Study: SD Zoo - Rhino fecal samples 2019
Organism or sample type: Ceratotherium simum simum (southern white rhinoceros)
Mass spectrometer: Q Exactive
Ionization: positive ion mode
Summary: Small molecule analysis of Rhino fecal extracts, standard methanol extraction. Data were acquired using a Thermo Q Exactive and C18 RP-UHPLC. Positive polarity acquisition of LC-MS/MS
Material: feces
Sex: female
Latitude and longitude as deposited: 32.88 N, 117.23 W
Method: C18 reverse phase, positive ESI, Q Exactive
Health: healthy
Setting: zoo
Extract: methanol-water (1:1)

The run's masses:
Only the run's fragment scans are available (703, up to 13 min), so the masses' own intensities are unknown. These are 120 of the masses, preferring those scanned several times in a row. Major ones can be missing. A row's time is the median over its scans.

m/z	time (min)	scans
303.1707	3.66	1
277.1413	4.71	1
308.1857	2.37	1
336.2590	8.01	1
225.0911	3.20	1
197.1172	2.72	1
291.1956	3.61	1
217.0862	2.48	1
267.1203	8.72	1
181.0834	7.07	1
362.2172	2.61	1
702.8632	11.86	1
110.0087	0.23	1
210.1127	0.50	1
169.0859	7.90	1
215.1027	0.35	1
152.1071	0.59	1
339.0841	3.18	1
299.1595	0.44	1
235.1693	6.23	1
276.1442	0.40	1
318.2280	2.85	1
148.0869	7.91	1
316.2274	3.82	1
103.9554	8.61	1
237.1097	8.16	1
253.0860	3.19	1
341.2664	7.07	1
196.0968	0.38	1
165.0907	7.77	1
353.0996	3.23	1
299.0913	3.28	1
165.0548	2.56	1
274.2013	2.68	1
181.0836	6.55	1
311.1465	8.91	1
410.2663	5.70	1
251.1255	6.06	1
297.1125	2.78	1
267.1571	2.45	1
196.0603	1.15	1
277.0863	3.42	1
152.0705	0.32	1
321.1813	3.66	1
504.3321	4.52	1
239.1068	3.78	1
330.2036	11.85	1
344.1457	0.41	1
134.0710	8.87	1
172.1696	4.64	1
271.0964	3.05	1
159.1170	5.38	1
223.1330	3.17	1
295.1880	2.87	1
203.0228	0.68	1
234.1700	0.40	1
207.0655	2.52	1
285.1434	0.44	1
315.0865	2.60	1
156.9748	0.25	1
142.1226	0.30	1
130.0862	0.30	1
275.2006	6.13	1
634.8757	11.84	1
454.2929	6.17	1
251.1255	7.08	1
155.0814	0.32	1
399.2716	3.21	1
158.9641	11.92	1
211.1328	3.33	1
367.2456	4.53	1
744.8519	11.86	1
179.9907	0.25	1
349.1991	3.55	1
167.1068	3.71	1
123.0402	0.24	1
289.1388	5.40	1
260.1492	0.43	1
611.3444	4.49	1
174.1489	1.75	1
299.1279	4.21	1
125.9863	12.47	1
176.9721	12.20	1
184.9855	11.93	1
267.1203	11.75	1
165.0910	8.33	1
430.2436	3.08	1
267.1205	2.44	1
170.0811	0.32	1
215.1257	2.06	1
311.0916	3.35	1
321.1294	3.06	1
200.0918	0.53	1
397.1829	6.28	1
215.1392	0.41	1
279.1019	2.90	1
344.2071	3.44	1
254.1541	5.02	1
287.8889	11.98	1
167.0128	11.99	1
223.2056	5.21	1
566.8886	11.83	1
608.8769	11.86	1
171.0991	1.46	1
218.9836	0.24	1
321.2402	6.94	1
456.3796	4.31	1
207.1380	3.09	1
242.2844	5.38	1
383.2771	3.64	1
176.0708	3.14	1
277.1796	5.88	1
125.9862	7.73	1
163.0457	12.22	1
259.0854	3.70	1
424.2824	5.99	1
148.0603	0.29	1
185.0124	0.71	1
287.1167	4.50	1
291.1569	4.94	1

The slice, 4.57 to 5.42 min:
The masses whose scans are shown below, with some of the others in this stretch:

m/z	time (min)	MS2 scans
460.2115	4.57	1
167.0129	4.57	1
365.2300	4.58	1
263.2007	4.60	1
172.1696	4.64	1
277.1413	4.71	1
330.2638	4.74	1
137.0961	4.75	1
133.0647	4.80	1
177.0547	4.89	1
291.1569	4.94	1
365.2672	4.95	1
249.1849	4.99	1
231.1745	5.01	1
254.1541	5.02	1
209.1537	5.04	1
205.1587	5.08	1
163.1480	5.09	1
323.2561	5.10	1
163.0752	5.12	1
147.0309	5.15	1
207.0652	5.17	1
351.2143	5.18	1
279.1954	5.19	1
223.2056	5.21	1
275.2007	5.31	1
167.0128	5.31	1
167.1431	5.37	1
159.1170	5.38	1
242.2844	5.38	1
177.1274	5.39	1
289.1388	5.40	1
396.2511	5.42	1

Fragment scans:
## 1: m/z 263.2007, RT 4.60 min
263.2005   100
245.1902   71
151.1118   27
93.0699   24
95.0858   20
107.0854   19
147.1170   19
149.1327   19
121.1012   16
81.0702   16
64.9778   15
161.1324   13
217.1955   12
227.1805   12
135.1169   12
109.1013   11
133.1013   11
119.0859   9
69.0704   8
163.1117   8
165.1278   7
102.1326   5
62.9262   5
Composition C17H27O2+; not identified further. (p = 1.00).
Annotated peaks: 263.2005 = precursor | 245.1902 = C17H25O+ | 227.1805 = C17H23+ | 217.1955 = C16H25+ | 165.1278 = C11H17O+ | 163.1117 = C11H15O+ | 161.1324 = C12H17+ | 151.1118 = C10H15O+ | 149.1327 = C11H17+ | 147.1170 = C11H15+ | 135.1169 = C10H15+ | 133.1013 = C10H13+ | 121.1012 = C9H13+ | 119.0859 = C9H11+ | 109.1013 = C8H13+ | 107.0854 = C8H11+ | 95.0858 = C7H11+ | 93.0699 = C7H9+ | 81.0702 = C6H9+ | 69.0704 = C5H9+

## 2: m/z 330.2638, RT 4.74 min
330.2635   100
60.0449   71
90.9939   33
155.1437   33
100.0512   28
Ion formula probably C18H36NO4+. (p = 0.70).
Annotated peaks: 330.2635 = precursor | 155.1437 = C10H19O+ | 60.0449 = C2H6NO+

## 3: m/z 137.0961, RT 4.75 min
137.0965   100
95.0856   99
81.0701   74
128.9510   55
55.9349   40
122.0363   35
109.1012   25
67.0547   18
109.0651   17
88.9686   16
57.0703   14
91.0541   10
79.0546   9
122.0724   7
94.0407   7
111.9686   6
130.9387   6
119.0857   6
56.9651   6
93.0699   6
Composition C9H13O+; not identified further. (p = 1.00).
Annotated peaks: 137.0965 = precursor | 119.0857 = C9H11+ | 109.1012 = C8H13+ | 109.0651 = C7H9O+ | 95.0856 = C7H11+ | 93.0699 = C7H9+ | 91.0541 = C7H7+ | 81.0701 = C6H9+ | 79.0546 = C6H7+ | 67.0547 = C5H7+ | 57.0703 = C4H9+

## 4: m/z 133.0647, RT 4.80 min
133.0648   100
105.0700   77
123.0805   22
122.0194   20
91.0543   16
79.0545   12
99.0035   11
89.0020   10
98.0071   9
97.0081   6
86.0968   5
Composition C9H9O+; not identified further. (p = 1.00).
Annotated peaks: 133.0648 = precursor | 105.0700 = C8H9+ | 91.0543 = C7H7+ | 79.0545 = C6H7+

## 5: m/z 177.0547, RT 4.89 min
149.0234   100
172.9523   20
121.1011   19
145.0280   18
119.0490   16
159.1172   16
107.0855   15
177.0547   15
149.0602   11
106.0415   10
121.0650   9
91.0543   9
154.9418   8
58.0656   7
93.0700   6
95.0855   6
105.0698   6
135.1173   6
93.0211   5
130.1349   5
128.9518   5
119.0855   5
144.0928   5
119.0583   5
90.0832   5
Composition C10H9O3+; not identified further. (p = 0.96).
Annotated peaks: 177.0547 = precursor | 149.0602 = C9H9O2+ | 149.0234 = C8H5O3+ | 145.0280 = C9H5O2+ | 121.0650 = C8H9O+ | 119.0490 = C8H7O+ | 106.0415 = C7H6O+• | 105.0698 = C8H9+ | 93.0700 = C7H9+ | 91.0543 = C7H7+
Possible structures for C10H10O4 [M+H-H2O]+ (probability): Monoethyl phthalate, CCOC(=O)c1ccccc1C(=O)O 18% | none of these 82%

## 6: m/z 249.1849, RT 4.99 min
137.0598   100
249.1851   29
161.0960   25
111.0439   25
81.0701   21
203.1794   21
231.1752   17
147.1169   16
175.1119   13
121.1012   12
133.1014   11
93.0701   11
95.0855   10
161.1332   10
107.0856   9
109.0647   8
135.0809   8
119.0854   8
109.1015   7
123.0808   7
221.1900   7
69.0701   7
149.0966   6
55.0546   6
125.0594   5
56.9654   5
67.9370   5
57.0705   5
Composition C16H25O2+; not identified further. (p = 0.99).
Annotated peaks: 249.1851 = precursor | 231.1752 = C16H23O+ | 221.1900 = C15H25O+ | 203.1794 = C15H23+ | 175.1119 = C12H15O+ | 161.1332 = C12H17+ | 161.0960 = C11H13O+ | 149.0966 = C10H13O+ | 147.1169 = C11H15+ | 137.0598 = C8H9O2+ | 135.0809 = C9H11O+ | 133.1014 = C10H13+ | 125.0594 = C7H9O2+ | 123.0808 = C8H11O+ | 121.1012 = C9H13+ | 119.0854 = C9H11+ | 111.0439 = C6H7O2+ | 109.1015 = C8H13+ | 109.0647 = C7H9O+ | 107.0856 = C8H11+ | 95.0855 = C7H11+ | 93.0701 = C7H9+ | 81.0701 = C6H9+ | 69.0701 = C5H9+ | 57.0705 = C4H9+ | 55.0546 = C4H7+

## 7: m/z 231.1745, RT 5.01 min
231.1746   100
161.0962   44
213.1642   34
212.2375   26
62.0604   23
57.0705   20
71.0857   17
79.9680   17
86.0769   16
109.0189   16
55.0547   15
Composition C16H23O+; not identified further. (p = 0.99).
Annotated peaks: 231.1746 = precursor | 213.1642 = C16H21+ | 161.0962 = C11H13O+ | 71.0857 = C5H11+ | 57.0705 = C4H9+ | 55.0547 = C4H7+

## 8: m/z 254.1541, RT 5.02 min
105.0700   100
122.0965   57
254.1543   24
C17H20NO+; most likely C17H19NO as [M+H]+. No structure assigned. (p = 1.00). Likely class: Fatty Acyls.
Annotated peaks: 254.1543 = precursor | 122.0965 = C8H12N+ | 105.0700 = C8H9+

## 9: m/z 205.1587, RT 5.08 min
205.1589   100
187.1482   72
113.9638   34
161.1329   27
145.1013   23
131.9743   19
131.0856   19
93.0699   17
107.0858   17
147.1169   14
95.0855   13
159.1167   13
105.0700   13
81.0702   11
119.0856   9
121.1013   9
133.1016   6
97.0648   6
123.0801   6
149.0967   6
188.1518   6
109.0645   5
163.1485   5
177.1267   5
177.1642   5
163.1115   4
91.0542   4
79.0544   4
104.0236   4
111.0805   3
Composition C14H21O+; not identified further. (p = 1.00).
Annotated peaks: 205.1589 = precursor | 187.1482 = C14H19+ | 177.1642 = C13H21+ | 177.1267 = C12H17O+ | 163.1485 = C12H19+ | 163.1115 = C11H15O+ | 161.1329 = C12H17+ | 159.1167 = C12H15+ | 149.0967 = C10H13O+ | 147.1169 = C11H15+ | 145.1013 = C11H13+ | 133.1016 = C10H13+ | 131.0856 = C10H11+ | 123.0801 = C8H11O+ | 121.1013 = C9H13+ | 119.0856 = C9H11+ | 111.0805 = C7H11O+ | 109.0645 = C7H9O+ | 107.0858 = C8H11+ | 105.0700 = C8H9+ | 97.0648 = C6H9O+ | 95.0855 = C7H11+ | 93.0699 = C7H9+ | 91.0542 = C7H7+ | 81.0702 = C6H9+ | 79.0544 = C6H7+

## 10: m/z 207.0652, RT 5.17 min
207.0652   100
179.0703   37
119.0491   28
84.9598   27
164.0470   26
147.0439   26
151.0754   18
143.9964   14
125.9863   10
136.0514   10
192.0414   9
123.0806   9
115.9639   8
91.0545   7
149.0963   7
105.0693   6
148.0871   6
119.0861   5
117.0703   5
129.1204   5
C11H11O4+; most likely C11H10O4 as [M+H]+. No structure assigned. (p = 0.93).
Annotated peaks: 207.0652 = precursor | 192.0414 = C10H8O4+• | 179.0703 = C10H11O3+ | 164.0470 = C9H8O3+• | 151.0754 = C9H11O2+ | 147.0439 = C9H7O2+ | 136.0514 = C8H8O2+• | 123.0806 = C8H11O+ | 119.0861 = C9H11+ | 119.0491 = C8H7O+ | 117.0703 = C9H9+ | 105.0693 = C8H9+ | 91.0545 = C7H7+

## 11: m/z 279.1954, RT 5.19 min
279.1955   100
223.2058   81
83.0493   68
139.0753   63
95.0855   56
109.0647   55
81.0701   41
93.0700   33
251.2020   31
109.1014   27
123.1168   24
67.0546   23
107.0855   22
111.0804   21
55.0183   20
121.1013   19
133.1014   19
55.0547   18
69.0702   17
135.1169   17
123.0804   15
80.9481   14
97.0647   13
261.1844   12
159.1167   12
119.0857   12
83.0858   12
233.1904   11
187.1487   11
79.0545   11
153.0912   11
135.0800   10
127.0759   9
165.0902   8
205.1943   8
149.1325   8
Composition C17H27O3+; not identified further. (p = 0.99).
Annotated peaks: 279.1955 = precursor | 261.1844 = C17H25O2+ | 233.1904 = C16H25O+ | 223.2058 = C15H27O+ | 205.1943 = C15H25+ | 187.1487 = C14H19+ | 165.0902 = C10H13O2+ | 159.1167 = C12H15+ | 153.0912 = C9H13O2+ | 149.1325 = C11H17+ | 139.0753 = C8H11O2+ | 135.1169 = C10H15+ | 135.0800 = C9H11O+ | 133.1014 = C10H13+ | 127.0759 = C7H11O2+ | 123.1168 = C9H15+ | 123.0804 = C8H11O+ | 121.1013 = C9H13+ | 119.0857 = C9H11+ | 111.0804 = C7H11O+ | 109.1014 = C8H13+ | 109.0647 = C7H9O+ | 107.0855 = C8H11+ | 97.0647 = C6H9O+ | 95.0855 = C7H11+ | 93.0700 = C7H9+ | 83.0858 = C6H11+ | 83.0493 = C5H7O+ | 81.0701 = C6H9+ | 79.0545 = C6H7+ | 69.0702 = C5H9+ | 67.0546 = C5H7+ | 55.0547 = C4H7+ | 55.0183 = C3H3O+

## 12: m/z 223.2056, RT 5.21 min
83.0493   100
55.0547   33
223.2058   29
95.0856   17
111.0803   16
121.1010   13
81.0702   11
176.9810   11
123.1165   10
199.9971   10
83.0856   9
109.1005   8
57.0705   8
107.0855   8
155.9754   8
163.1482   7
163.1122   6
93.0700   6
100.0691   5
Composition C15H27O+; not identified further. (p = 1.00).
Annotated peaks: 223.2058 = precursor | 163.1482 = C12H19+ | 123.1165 = C9H15+ | 121.1010 = C9H13+ | 111.0803 = C7H11O+ | 109.1005 = C8H13+ | 107.0855 = C8H11+ | 95.0856 = C7H11+ | 93.0700 = C7H9+ | 83.0856 = C6H11+ | 83.0493 = C5H7O+ | 81.0702 = C6H9+ | 57.0705 = C4H9+ | 55.0547 = C4H7+

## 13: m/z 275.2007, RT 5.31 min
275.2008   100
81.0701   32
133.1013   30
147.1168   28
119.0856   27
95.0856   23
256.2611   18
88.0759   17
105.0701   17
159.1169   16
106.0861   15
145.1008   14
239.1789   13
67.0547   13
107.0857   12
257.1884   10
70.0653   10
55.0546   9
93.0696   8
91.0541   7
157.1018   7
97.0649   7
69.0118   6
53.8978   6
Mass differences fit 2 H2O to 239.1789. Fragments with one fitting formula: 159.1169 C12H15+, 147.1168 C11H15+, 133.1013 C10H13+, 119.0856 C9H11+, 107.0857 C8H11+, 105.0701 C8H9+, 97.0649 C6H9O+, 95.0856 C7H11+, 93.0696 C7H9+, 91.0541 C7H7+, 81.0701 C6H9+, 70.0653 C4H8N+, 67.0547 C5H7+, 55.0546 C4H7+. Possible markers: 91.0541 (benzyl or tropylium), 70.0653 (proline immonium).

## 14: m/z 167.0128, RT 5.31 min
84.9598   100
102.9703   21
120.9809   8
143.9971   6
Reads as inorganic or metal-containing ion. (p = 0.80)

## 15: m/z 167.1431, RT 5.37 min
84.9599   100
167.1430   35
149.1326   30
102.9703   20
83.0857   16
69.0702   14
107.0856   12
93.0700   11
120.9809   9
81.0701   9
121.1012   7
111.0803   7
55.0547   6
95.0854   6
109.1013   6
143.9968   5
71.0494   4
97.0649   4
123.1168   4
Composition C11H19O+; not identified further.

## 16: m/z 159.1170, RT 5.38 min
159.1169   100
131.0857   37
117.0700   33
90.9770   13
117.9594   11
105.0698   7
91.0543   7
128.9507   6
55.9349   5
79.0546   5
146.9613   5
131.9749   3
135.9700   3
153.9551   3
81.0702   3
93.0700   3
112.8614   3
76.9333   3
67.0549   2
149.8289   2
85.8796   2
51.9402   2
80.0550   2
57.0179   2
Composition C12H15+; not identified further. This scan alone may not settle the call. (p = 0.94).
Annotated peaks: 159.1169 = precursor | 131.0857 = C10H11+ | 117.0700 = C9H9+ | 105.0698 = C8H9+ | 93.0700 = C7H9+ | 91.0543 = C7H7+ | 81.0702 = C6H9+ | 79.0546 = C6H7+ | 67.0549 = C5H7+

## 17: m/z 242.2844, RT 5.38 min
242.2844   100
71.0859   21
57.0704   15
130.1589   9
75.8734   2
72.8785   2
Composition C16H36N+; not identified further. (p = 1.00). Likely class: Organonitrogen compounds.
Annotated peaks: 242.2844 = precursor | 130.1589 = C8H20N+ | 71.0859 = C5H11+ | 57.0704 = C4H9+

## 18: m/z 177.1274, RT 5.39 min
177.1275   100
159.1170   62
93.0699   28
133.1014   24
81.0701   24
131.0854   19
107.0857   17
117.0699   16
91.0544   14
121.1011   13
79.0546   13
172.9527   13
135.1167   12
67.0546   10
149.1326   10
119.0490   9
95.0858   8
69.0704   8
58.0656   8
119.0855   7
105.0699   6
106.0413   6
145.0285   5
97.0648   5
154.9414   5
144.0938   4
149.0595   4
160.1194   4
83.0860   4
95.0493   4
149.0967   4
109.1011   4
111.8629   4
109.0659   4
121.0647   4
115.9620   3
Composition C12H17O+; not identified further. (p = 1.00).
Annotated peaks: 177.1275 = precursor | 159.1170 = C12H15+ | 149.1326 = C11H17+ | 149.0967 = C10H13O+ | 135.1167 = C10H15+ | 133.1014 = C10H13+ | 131.0854 = C10H11+ | 121.1011 = C9H13+ | 121.0647 = C8H9O+ | 119.0855 = C9H11+ | 119.0490 = C8H7O+ | 117.0699 = C9H9+ | 109.1011 = C8H13+ | 107.0857 = C8H11+ | 105.0699 = C8H9+ | 97.0648 = C6H9O+ | 95.0858 = C7H11+ | 95.0493 = C6H7O+ | 93.0699 = C7H9+ | 91.0544 = C7H7+ | 83.0860 = C6H11+ | 81.0701 = C6H9+ | 79.0546 = C6H7+ | 69.0704 = C5H9+ | 67.0546 = C5H7+

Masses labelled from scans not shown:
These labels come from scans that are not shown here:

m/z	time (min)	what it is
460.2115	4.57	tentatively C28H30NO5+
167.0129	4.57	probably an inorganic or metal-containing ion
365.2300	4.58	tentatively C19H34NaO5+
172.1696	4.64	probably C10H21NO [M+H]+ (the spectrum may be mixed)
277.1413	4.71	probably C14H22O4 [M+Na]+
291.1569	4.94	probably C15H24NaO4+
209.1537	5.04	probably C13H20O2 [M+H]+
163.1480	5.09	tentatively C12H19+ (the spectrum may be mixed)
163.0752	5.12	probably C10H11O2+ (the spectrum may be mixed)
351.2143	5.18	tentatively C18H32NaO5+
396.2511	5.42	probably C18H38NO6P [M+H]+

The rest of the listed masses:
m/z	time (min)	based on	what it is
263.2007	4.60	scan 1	C17H27O2+
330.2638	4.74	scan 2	tentatively C18H36NO4+
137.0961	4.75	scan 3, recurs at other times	C9H13O+ (perhaps background, or a peak's tail)
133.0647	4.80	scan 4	C9H9O+
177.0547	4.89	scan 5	C10H9O3+
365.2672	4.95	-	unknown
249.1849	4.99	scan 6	C16H25O2+
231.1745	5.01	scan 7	C16H23O+
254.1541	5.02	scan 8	probably C17H19NO [M+H]+
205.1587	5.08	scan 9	C14H21O+
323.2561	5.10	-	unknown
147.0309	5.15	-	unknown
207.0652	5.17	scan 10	probably C11H10O4 [M+H]+
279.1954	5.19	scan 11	C17H27O3+
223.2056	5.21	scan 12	C15H27O+
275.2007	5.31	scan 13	unknown
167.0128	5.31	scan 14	probably an inorganic or metal-containing ion
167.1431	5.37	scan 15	probably C11H19O+
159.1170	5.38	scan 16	probably C12H15+
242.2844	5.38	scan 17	C16H36N+
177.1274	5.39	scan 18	C12H17O+
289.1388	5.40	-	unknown